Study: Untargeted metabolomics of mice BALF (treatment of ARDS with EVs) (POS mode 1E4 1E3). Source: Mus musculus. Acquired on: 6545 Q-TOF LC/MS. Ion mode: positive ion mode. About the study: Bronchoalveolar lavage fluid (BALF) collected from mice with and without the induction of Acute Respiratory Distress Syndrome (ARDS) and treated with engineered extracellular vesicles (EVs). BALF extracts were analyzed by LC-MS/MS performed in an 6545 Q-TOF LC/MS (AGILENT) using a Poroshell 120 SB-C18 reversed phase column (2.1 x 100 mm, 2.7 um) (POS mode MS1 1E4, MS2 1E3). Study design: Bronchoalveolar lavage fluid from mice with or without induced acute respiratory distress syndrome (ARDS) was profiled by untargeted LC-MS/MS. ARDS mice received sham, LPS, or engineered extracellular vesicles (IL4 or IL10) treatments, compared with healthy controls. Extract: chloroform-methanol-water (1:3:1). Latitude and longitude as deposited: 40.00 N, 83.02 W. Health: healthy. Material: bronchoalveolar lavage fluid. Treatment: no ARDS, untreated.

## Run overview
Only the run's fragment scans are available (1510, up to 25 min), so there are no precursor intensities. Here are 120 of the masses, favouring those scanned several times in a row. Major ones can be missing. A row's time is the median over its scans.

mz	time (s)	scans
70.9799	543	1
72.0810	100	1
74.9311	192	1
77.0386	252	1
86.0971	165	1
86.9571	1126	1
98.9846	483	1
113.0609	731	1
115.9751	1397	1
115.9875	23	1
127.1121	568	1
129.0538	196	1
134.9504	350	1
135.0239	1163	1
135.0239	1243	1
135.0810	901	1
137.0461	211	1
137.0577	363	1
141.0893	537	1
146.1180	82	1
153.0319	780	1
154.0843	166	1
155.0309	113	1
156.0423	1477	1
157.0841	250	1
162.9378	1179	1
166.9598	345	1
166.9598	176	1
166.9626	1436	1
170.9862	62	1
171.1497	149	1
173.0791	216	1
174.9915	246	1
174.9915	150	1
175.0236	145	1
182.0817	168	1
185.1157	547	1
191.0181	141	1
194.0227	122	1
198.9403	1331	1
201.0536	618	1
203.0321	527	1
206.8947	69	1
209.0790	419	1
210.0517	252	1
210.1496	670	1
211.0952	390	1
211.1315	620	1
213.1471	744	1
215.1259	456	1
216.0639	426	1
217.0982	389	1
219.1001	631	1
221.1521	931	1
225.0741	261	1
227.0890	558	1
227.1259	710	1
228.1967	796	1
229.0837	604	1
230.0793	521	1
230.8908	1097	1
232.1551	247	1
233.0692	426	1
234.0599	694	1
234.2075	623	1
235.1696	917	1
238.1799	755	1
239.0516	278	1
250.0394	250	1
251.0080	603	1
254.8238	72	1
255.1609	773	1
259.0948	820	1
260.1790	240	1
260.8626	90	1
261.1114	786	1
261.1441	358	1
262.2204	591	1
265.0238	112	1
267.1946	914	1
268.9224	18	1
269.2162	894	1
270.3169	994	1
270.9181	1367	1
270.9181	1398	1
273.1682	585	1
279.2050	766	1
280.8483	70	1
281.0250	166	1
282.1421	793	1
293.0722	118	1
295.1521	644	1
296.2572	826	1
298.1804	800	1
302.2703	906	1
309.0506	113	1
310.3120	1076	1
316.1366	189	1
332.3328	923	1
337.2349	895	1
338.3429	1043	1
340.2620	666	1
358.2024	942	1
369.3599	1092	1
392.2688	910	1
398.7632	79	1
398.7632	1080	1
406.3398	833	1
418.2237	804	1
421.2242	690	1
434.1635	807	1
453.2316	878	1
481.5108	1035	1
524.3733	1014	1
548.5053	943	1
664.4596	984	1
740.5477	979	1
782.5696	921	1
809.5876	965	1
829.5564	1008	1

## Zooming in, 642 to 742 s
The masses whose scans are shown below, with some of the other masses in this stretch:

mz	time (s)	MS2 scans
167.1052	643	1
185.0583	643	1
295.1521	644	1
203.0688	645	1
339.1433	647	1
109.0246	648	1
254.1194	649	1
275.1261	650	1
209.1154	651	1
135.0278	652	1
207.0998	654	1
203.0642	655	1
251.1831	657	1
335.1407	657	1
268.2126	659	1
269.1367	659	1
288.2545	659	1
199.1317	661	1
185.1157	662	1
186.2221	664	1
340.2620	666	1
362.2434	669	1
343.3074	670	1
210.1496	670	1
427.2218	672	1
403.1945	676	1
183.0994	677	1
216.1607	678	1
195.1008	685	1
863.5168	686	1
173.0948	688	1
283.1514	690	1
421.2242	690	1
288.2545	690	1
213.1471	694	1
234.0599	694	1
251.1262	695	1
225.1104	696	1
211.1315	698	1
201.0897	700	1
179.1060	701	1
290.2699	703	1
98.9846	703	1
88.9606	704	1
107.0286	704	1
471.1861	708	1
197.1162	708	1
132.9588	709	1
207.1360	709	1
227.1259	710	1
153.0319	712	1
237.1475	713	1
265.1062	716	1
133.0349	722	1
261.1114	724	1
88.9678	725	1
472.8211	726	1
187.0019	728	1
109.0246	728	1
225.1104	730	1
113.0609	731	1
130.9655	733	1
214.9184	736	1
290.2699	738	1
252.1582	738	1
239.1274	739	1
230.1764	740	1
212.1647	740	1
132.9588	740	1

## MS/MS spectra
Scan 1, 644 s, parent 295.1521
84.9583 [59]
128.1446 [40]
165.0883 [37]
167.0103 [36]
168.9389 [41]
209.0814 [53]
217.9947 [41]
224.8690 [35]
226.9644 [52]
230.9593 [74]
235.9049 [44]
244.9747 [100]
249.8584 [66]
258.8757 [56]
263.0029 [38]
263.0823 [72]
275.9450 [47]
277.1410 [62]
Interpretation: Mass differences fit H2O to 277.1410.

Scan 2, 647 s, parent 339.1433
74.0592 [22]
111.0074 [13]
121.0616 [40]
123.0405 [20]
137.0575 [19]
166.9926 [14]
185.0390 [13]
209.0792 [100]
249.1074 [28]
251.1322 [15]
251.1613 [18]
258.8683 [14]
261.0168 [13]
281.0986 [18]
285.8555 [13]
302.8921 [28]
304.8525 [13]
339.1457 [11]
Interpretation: No confident match or formula.

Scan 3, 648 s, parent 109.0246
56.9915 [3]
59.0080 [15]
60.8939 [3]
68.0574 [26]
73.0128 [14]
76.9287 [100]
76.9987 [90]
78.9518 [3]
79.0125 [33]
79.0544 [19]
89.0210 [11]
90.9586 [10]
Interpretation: Mass differences fit CH2O to 79.0125, CH4O to 76.9987.

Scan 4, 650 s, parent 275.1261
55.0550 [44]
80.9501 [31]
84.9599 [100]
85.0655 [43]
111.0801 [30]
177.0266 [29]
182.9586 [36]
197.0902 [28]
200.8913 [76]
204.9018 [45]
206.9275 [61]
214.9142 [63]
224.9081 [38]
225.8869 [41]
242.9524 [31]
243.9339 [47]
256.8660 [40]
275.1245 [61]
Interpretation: No confident match or formula.

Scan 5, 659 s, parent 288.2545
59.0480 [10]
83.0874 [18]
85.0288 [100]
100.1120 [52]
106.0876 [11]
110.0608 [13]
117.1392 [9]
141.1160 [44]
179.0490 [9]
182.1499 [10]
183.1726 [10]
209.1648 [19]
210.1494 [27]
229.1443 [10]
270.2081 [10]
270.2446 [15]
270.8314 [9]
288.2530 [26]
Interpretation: The ion is C16H34NO3+. Confidence 0.99.
Peak formulas, by exact mass:
85.0288 C4H5O2+
100.1120 C6H14N+
110.0608 C6H8NO+
288.2530 C16H34NO3+ precursor
Chance of each structure:
Lauryl diethanolamide, CCCCCCCCCCCC(=O)N(CCO)CCO as [M+H]+, p=6%
dodecyl 3-oxobutanoate, CCCCCCCCCCCCOC(=O)CC(C)=O as [M+NH4]+, p=4%
other, p=90%

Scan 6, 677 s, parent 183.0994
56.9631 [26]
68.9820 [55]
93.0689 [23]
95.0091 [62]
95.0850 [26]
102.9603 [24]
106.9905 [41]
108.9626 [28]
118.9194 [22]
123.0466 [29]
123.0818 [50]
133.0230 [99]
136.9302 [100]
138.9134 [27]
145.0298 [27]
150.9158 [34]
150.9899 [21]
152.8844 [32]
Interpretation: Not annotated.

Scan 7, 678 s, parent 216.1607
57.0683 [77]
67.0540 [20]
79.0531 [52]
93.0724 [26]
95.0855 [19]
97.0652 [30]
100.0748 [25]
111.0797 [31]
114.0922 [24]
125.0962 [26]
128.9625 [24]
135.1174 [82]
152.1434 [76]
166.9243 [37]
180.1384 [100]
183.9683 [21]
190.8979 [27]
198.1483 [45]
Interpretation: The ion is C11H22NO3+. Confidence 0.99.
Peak formulas, by exact mass:
67.0540 C5H7+
95.0855 C7H11+
97.0652 C6H9O+
100.0748 C5H10NO+
111.0797 C7H11O+
114.0922 C6H12NO+
125.0962 C8H13O+
135.1174 C10H15+
152.1434 C10H18N+
180.1384 C11H18NO+
198.1483 C11H20NO2+

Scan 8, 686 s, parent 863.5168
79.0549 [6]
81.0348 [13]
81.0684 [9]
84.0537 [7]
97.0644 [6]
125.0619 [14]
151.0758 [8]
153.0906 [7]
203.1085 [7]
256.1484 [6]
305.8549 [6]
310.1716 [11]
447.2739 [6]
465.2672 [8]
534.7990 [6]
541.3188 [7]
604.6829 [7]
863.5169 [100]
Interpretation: Ion formula probably C45H76NaO14+.

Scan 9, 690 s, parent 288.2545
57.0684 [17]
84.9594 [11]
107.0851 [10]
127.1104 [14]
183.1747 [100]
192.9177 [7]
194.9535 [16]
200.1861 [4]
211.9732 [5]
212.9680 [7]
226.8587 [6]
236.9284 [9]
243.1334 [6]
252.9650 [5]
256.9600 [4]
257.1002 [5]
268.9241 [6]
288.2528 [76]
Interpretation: The ion is C16H34NO3+. Confidence 0.94.
Peak formulas, by exact mass:
107.0851 C8H11+
183.1747 C12H23O+
288.2528 C16H34NO3+ precursor

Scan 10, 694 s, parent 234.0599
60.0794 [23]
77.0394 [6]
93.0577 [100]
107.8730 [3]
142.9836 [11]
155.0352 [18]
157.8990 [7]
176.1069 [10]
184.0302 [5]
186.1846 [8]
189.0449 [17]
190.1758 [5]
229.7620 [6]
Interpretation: Ranked ion formulas (unconfirmed): C12H12NO2S+, score 0.11.

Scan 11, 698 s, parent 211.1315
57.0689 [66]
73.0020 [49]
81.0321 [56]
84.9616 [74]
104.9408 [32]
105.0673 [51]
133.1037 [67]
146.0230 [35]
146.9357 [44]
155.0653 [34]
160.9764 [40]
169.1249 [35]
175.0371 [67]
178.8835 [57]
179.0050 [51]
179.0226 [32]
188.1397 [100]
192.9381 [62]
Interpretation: Unassigned.

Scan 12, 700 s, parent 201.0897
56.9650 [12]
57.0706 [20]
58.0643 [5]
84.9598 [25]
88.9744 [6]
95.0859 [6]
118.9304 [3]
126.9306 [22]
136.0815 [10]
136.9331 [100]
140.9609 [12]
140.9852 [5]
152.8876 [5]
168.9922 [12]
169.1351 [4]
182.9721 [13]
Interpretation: Unknown.

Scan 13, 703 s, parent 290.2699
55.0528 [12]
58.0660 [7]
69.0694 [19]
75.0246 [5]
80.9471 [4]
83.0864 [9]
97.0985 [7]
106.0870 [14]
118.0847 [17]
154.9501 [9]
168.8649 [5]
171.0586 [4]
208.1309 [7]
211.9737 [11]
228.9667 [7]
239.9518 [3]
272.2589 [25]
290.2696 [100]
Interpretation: The ion is C16H36NO3+.

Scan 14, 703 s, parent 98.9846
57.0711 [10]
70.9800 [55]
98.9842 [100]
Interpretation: Likely inorganic or metal-containing ion. Confidence 0.80.

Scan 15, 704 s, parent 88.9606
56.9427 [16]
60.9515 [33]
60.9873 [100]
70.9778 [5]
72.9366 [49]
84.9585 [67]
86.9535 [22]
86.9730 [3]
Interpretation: Likely inorganic or metal-containing ion. Confidence 0.80.

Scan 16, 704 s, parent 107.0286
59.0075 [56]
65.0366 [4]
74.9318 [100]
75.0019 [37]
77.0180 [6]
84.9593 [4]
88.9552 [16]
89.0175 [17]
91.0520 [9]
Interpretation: Mass differences fit H2O to 89.0175, CH4O to 75.0019.

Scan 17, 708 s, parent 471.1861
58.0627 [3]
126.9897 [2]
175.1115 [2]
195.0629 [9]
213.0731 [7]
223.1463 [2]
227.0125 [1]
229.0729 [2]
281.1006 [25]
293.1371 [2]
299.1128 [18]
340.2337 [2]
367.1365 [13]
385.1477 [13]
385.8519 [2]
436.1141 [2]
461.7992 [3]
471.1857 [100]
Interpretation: Likely CC(O)CC(=O)OC(C)CC(=O)OC(C)CC(=O)OC(C)CC(=O)OC(C)CC(=O)O (C20H32O11, [M+Na]+). Confidence 0.75. Likely class: Carboxylic acids and derivatives.
Peak formulas, by exact mass:
175.1115 C12H15O+
195.0629 C8H12NaO4+
213.0731 C8H14NaO5+
281.1006 C12H18NaO6+
299.1128 C14H19O7+
367.1365 C16H24NaO8+
471.1857 C20H32NaO11+ precursor
Chance of each structure for C20H32O11 [M+Na]+:
CC(O)CC(=O)OC(C)CC(=O)OC(C)CC(=O)OC(C)CC(=O)OC(C)CC(=O)O, p=75%
other, p=25%

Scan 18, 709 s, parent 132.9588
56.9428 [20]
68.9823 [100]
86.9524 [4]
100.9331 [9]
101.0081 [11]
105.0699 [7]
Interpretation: Likely inorganic or metal-containing ion. Confidence 0.80.

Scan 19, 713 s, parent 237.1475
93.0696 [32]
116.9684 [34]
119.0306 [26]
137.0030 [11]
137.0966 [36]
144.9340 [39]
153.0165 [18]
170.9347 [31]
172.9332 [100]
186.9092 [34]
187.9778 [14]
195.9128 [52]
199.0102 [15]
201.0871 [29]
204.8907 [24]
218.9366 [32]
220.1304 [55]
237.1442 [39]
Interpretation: Unknown.

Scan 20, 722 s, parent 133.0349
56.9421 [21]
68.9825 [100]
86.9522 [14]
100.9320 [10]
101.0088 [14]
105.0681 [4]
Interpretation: Likely magnesium adduct ion: MgC3H9O4+. Confidence 0.74.

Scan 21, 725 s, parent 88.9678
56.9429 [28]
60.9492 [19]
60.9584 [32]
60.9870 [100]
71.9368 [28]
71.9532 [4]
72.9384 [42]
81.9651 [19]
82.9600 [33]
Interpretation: Likely inorganic or metal-containing ion. Confidence 0.65.

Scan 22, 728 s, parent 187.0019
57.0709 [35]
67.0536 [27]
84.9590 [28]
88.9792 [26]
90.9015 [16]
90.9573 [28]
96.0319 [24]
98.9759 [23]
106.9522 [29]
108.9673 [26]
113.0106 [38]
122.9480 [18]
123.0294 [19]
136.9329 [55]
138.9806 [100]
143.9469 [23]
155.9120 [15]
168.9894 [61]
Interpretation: Likely inorganic or metal-containing ion. Confidence 0.65.

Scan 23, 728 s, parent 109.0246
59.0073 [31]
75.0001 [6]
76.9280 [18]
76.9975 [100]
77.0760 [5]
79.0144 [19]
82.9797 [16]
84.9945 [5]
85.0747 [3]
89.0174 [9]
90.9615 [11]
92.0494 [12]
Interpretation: Mass differences fit CH2O to 79.0144, CH4O to 76.9975.

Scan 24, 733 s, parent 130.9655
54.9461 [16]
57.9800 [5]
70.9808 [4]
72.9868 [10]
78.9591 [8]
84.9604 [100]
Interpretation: Likely inorganic or metal-containing ion. Confidence 0.80.

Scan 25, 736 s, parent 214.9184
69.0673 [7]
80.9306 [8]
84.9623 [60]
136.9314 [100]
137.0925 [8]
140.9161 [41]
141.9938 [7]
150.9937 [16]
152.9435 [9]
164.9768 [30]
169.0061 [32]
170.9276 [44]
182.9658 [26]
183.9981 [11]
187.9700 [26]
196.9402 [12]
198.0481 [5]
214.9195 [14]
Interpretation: Likely inorganic or metal-containing ion. Confidence 0.65.

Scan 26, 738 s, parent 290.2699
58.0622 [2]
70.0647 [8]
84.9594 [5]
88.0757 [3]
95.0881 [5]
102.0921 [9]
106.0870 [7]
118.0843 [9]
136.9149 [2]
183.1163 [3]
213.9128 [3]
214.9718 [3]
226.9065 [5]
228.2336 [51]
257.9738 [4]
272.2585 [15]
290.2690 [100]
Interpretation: Ion formula probably C16H36NO3+.

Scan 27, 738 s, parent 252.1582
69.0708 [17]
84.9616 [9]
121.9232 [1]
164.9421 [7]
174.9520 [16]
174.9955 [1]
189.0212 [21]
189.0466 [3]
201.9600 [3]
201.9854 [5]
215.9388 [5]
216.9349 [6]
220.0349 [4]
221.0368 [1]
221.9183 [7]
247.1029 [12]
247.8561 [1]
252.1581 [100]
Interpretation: The ion is C12H23NNaO3+. Another ion of the same compound would help confirm this.

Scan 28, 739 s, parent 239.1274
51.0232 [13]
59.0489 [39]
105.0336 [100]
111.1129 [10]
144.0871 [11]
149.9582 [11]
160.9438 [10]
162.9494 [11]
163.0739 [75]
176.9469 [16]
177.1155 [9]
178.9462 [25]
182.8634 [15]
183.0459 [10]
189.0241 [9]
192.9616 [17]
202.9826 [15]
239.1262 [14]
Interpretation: Unknown.

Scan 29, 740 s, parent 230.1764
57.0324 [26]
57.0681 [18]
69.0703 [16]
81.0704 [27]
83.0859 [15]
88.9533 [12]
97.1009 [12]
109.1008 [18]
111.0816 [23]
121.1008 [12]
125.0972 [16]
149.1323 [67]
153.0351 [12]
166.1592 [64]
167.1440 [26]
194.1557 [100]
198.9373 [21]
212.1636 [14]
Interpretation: C12H24NO3+; most likely C12H23NO3 as [M+H]+. No structure assigned. This scan alone may not settle the call. Confidence 0.88.
Peak formulas, by exact mass:
69.0703 C5H9+
81.0704 C6H9+
83.0859 C6H11+
97.1009 C7H13+
109.1008 C8H13+
121.1008 C9H13+
149.1323 C11H17+
166.1592 C11H20N+
167.1440 C11H19O+
212.1636 C12H22NO2+

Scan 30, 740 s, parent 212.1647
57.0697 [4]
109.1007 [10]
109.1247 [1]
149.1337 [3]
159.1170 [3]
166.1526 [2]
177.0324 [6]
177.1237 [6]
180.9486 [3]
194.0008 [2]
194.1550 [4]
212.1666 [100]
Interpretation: No confident match or formula.

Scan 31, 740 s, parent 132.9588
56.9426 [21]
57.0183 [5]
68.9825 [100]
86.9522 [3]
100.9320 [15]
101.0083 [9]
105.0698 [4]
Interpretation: Likely inorganic or metal-containing ion. Confidence 0.80.

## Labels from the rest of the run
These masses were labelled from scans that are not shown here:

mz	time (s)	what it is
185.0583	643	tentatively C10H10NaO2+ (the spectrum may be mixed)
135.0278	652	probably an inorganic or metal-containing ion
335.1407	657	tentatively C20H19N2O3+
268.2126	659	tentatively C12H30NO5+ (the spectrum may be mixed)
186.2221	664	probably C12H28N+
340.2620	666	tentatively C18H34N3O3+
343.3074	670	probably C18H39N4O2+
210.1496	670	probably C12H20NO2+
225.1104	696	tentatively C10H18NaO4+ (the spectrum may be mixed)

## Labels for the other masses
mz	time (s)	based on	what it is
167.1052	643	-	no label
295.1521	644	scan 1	no label
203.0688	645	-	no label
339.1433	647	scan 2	no label
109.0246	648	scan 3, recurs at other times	no label (perhaps background, or a peak's tail)
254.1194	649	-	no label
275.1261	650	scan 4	no label
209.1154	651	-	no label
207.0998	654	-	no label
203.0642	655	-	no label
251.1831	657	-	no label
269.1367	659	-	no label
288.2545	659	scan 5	C16H34NO3+
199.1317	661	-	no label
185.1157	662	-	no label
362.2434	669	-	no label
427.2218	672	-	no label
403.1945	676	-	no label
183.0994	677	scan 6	no label
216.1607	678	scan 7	C11H22NO3+
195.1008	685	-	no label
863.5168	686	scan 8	tentatively C45H76NaO14+
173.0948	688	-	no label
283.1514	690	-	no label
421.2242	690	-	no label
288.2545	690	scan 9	C16H34NO3+
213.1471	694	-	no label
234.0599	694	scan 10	no label
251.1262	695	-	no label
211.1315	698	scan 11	no label
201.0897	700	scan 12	no label
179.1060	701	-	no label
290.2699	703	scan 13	probably C16H36NO3+
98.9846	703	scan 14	probably an inorganic or metal-containing ion
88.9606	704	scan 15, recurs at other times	probably an inorganic or metal-containing ion (perhaps background, or a peak's tail)
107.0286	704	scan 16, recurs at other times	no label (perhaps background, or a peak's tail)
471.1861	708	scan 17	likely CC(O)CC(=O)OC(C)CC(=O)OC(C)CC(=O)OC(C)CC(=O)OC(C)CC(=O)O, C20H32O11 [M+Na]+
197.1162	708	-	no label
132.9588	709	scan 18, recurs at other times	probably an inorganic or metal-containing ion (perhaps background, or a peak's tail)
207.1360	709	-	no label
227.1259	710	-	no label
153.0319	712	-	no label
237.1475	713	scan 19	no label
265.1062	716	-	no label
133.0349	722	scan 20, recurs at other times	probably a magnesium adduct ion (perhaps background, or a peak's tail)
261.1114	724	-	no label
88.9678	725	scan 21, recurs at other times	probably an inorganic or metal-containing ion (perhaps background, or a peak's tail)
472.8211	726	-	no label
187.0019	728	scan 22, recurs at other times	probably an inorganic or metal-containing ion (perhaps background, or a peak's tail)
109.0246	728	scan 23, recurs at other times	no label (perhaps background, or a peak's tail)
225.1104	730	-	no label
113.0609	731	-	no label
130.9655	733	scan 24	probably an inorganic or metal-containing ion
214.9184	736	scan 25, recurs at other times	probably an inorganic or metal-containing ion (perhaps background, or a peak's tail)
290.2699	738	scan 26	tentatively C16H36NO3+
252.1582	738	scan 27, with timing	probably [M+Na]+ of the molecule that gives 230.1764 (C12H23NO3)
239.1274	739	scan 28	no label
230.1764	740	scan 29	probably C12H23NO3 [M+H]+
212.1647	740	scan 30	no label
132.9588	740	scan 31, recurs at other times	probably an inorganic or metal-containing ion (perhaps background, or a peak's tail)

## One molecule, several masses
- At 740 s, 2 masses probably come from one molecule, C12H23NO3: 230.1764 [M+H]+ and 252.1582 [M+Na]+.